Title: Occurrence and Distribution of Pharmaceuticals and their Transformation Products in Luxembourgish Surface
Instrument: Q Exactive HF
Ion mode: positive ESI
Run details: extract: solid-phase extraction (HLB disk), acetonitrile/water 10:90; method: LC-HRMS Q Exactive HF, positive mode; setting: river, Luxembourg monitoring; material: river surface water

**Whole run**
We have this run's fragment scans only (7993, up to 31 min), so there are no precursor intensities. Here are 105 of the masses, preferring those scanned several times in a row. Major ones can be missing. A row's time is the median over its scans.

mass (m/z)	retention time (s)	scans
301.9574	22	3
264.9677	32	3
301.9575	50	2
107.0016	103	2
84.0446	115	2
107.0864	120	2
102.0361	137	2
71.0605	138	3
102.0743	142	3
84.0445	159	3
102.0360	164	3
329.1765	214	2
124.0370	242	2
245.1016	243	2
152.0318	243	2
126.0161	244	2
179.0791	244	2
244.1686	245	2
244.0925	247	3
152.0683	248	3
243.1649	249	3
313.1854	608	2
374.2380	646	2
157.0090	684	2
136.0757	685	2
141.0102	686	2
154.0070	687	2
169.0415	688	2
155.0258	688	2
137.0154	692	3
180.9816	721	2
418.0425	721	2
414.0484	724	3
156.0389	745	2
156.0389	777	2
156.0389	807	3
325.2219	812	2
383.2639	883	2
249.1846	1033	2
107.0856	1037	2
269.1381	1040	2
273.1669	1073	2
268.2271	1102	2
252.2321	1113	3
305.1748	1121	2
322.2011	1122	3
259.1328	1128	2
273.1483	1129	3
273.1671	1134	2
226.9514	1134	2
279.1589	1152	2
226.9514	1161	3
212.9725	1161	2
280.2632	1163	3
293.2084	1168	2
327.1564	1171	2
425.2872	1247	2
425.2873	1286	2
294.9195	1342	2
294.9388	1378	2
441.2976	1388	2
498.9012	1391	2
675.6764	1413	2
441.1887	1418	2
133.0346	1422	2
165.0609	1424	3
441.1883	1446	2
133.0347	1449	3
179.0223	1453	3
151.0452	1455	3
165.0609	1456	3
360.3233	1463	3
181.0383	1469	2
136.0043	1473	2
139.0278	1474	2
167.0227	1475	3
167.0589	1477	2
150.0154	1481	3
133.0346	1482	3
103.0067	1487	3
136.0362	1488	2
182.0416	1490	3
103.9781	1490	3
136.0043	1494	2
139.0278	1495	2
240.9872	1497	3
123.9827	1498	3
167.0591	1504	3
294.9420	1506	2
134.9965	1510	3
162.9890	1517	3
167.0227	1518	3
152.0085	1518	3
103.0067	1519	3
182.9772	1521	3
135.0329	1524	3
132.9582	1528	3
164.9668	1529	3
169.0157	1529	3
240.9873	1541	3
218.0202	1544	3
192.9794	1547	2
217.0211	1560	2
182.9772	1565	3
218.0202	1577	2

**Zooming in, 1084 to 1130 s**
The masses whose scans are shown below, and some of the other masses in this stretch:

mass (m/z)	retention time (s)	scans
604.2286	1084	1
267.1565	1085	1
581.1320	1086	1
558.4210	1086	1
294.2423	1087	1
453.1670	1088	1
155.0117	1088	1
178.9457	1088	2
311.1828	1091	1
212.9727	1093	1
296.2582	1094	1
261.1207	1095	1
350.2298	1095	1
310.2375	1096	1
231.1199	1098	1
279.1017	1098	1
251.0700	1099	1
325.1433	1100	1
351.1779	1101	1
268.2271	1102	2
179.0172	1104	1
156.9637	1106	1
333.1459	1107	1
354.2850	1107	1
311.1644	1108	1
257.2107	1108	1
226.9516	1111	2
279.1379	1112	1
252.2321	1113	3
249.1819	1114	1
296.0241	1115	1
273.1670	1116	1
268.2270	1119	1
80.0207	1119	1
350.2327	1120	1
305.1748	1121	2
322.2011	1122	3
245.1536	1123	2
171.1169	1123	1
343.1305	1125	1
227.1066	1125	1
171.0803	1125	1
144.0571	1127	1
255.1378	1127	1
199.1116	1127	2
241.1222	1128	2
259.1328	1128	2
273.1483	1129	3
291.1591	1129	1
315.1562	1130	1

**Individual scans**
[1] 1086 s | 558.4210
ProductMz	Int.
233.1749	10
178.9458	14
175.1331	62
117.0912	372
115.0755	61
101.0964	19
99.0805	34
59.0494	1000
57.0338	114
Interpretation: Peaks explained: 117.0912 C6H13O2+, 59.0494 C3H7O+. PPG (9), CC(O)COC(C)COC(C)COC(C)COC(C)COC(C)COC(C)COC(C)COC(C)CO; C27H56O10, [M+NH4]+. No standard was run. Likely class: Organooxygen compounds.
Ranked candidates for C27H56O10 [M+NH4]+: 97% PPG (9), CC(O)COC(C)COC(C)COC(C)COC(C)COC(C)COC(C)COC(C)COC(C)CO; 3% something else

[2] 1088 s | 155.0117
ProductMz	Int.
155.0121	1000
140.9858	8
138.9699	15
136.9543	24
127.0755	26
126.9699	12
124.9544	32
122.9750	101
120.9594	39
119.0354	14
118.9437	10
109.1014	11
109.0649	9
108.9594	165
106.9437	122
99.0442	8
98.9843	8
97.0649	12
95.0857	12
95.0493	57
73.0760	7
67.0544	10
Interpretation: Reads as iron adduct ion (FeCH11N2O3+).

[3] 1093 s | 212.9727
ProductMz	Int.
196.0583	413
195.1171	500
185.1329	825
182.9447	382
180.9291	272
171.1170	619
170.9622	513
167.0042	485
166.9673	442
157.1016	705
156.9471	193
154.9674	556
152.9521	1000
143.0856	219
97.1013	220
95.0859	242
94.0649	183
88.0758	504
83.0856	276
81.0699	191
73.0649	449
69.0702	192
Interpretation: Mass differences fit C2H2O to 170.9622, CH2O2 to 166.9673, C2H4O2 to 152.9521.

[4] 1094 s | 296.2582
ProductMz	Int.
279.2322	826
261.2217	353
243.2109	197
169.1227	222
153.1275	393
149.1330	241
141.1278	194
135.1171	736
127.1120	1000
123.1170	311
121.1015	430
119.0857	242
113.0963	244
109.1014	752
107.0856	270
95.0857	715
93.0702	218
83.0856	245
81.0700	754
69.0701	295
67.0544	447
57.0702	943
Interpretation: Fragment formulas: 279.2322 C18H31O2+, 127.1120 C8H15O+, 81.0700 C6H9+, 57.0702 C4H9+. The ion is C18H34NO2+.

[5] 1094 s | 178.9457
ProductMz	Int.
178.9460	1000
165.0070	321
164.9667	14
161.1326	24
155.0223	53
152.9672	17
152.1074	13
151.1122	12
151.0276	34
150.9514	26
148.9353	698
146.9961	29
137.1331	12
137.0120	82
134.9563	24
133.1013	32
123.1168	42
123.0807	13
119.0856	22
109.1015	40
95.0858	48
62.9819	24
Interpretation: Mass differences fit CH2O to 148.9353.

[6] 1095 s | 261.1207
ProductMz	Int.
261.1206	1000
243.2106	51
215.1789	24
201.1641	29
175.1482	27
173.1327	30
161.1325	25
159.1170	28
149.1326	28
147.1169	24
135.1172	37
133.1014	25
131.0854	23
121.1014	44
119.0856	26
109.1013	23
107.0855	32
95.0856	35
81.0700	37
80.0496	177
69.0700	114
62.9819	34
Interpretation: Fragments with one fitting formula: 135.1172 C10H15+, 121.1014 C9H13+, 81.0700 C6H9+, 80.0496 C5H6N+, 69.0700 C5H9+.

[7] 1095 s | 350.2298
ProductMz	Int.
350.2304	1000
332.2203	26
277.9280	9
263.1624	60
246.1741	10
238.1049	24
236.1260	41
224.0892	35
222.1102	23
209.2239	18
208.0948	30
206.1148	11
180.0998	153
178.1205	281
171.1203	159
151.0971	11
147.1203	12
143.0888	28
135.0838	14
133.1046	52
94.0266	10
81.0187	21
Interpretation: Assigned product ions: 180.0998 C8H15NNaO2+, 178.1205 C9H17NNaO+. C18H33NNaO4+; most likely C18H33NO4 as [M+Na]+. No structure assigned.

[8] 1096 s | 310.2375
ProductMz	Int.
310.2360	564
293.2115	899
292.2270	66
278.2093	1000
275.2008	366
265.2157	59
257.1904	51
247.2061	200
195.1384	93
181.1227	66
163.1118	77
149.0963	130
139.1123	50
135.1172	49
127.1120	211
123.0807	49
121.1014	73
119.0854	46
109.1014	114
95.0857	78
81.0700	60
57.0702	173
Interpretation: Mass differences fit NH3 to 293.2115, H2O + NH3 to 275.2008. Fragments with one fitting formula: 149.0963 C10H13O+, 127.1120 C8H15O+, 109.1014 C8H13+, 95.0857 C7H11+, 57.0702 C4H9+.

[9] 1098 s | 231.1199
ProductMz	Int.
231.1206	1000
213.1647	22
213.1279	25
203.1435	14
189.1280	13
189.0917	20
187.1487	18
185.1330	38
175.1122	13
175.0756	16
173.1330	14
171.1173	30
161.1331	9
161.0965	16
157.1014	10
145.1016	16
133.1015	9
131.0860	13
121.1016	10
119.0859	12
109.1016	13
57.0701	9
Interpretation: Fragments with one fitting formula: 173.1330 C13H17+, 171.1173 C13H15+, 145.1016 C11H13+, 131.0860 C10H11+, 119.0859 C9H11+.

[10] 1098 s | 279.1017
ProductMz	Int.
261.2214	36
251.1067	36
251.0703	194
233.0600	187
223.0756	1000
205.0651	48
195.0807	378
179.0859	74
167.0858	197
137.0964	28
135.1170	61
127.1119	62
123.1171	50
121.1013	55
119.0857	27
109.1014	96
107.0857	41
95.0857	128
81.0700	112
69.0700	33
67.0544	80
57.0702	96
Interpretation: Peaks explained: 223.0756 C15H11O2+, 195.0807 C14H11O+. The ion is C18H15O3+.

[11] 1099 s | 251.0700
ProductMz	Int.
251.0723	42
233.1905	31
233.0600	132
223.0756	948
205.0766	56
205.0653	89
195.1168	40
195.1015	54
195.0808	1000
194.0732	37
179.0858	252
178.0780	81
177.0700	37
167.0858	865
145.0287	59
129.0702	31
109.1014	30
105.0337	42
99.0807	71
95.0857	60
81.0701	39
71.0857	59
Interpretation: Fragment formulas: 223.0756 C15H11O2+, 195.0808 C14H11O+, 179.0858 C14H11+, 167.0858 C13H11+. The ion is C16H11O3+.

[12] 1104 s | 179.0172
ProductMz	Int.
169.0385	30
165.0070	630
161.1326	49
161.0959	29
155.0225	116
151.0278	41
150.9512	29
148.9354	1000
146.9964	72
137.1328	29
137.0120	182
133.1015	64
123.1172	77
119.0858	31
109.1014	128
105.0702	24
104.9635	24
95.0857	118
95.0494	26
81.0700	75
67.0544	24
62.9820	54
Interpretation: The ion is C4H12NaO2S2+. Another ion of the same compound would help confirm this.

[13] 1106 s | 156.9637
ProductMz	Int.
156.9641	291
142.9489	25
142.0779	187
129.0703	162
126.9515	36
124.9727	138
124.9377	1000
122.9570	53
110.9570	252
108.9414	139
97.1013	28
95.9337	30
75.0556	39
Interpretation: Likely inorganic or metal-containing ion.

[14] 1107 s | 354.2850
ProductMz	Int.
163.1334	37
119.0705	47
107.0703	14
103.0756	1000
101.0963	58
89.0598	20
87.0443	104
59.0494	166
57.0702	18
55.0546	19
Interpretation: Peaks explained: 119.0705 C5H11O3+, 103.0756 C5H11O2+, 101.0963 C6H13O+, 87.0443 C4H7O2+, 59.0494 C3H7O+. C17H40NO6+; most likely C17H36O6 as [M+NH4]+. No structure assigned.
Ranked candidates for C17H36O6 [M+NH4]+: 42% CCCCOCCOCCOCOCCOCCOCCCC; 58% something else

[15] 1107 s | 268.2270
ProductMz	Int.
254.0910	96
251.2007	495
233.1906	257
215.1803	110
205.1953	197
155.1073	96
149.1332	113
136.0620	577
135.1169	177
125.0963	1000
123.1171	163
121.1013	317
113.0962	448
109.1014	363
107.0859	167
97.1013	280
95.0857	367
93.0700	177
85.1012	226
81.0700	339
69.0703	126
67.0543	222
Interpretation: Fragments: 251.2007 C16H27O2+, 125.0963 C8H13O+, 113.0962 C7H13O+, 95.0857 C7H11+. The ion is C16H30NO2+.

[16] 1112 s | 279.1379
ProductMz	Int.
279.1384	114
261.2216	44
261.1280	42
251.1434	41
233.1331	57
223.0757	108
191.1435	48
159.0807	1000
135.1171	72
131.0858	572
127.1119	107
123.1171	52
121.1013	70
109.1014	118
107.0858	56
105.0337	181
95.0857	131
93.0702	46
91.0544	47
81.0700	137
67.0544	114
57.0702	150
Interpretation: The ion is C19H19O2+.

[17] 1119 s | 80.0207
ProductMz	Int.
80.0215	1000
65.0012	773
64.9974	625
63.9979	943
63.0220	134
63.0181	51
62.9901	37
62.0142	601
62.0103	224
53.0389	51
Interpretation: Mass differences fit H2O to 62.0103.

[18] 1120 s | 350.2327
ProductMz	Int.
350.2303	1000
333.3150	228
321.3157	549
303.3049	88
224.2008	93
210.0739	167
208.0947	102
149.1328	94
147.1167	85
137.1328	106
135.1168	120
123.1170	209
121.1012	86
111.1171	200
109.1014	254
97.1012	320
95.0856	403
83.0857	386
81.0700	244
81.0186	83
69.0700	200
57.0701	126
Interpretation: Ion formula probably C20H32NO4+. A better scan would help confirm this.
Ranked candidates for C20H31NO4 [M+H]+: 13% (4-nitrophenyl) tetradecanoate, CCCCCCCCCCCCCC(=O)Oc1ccc([N+](=O)[O-])cc1; 87% something else

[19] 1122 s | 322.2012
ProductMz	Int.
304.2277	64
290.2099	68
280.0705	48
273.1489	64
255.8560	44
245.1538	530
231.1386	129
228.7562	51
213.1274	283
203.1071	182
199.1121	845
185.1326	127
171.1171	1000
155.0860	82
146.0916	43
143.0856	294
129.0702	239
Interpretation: Peaks explained: 245.1538 C16H21O2+, 171.1171 C13H15+, 143.0856 C11H11+. C18H28NO4+; most likely C18H24O4 as [M+NH4]+. No structure assigned.

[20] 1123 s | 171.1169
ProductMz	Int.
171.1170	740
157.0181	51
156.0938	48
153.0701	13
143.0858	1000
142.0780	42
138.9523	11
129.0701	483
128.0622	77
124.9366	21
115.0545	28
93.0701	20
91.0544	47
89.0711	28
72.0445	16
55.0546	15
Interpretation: The ion is C13H15+.

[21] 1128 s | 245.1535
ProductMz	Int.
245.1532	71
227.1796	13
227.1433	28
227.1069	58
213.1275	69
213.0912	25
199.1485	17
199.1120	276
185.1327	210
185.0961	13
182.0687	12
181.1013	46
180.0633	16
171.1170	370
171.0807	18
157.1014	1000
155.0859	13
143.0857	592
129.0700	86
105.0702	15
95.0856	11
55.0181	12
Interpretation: Fragment formulas: 157.1014 C12H13+, 143.0857 C11H11+. The ion is C16H21O2+.

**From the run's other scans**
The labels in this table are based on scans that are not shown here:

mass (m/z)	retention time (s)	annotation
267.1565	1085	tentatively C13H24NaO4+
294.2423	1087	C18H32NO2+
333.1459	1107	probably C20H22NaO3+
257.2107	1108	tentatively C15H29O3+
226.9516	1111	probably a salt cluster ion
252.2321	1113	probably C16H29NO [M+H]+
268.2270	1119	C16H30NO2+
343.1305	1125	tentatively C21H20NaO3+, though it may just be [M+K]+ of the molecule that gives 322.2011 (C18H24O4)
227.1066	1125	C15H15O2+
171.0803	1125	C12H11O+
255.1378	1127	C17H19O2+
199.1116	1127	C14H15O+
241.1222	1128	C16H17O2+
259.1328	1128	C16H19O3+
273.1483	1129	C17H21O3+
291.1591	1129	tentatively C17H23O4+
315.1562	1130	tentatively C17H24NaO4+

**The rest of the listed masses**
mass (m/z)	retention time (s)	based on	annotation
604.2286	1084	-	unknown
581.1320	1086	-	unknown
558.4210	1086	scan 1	PPG (9), C27H56O10 [M+NH4]+, usually a lab contaminant
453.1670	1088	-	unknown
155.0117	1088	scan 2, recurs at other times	probably an iron adduct ion (perhaps background, or a peak's tail)
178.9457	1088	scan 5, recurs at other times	unknown (perhaps background, or a peak's tail)
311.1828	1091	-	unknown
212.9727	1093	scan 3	unknown
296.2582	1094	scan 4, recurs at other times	C18H34NO2+ (perhaps background, or a peak's tail)
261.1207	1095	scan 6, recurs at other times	unknown (perhaps background, or a peak's tail)
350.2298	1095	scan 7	probably C18H33NO4 [M+Na]+
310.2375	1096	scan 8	unknown
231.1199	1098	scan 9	unknown
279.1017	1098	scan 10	C18H15O3+
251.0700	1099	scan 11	C16H11O3+
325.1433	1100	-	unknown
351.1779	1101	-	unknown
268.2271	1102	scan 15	C16H30NO2+
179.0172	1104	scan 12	probably C4H12NaO2S2+
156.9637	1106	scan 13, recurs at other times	probably an inorganic or metal-containing ion (perhaps background, or a peak's tail)
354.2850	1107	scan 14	probably C17H36O6 [M+NH4]+
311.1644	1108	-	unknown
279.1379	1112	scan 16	C19H19O2+
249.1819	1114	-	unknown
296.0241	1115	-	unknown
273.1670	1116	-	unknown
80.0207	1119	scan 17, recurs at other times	unknown (perhaps background, or a peak's tail)
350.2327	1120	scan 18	tentatively C20H32NO4+
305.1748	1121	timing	probably [M+H]+ of the molecule that gives 322.2011 (C18H24O4)
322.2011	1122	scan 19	probably C18H24O4 [M+NH4]+
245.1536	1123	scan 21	C16H21O2+
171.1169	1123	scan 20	C13H15+
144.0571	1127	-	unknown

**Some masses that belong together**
- At 1122 s, 2 masses probably come from one molecule, C18H24O4: 322.2011 [M+NH4]+ and 305.1748 [M+H]+.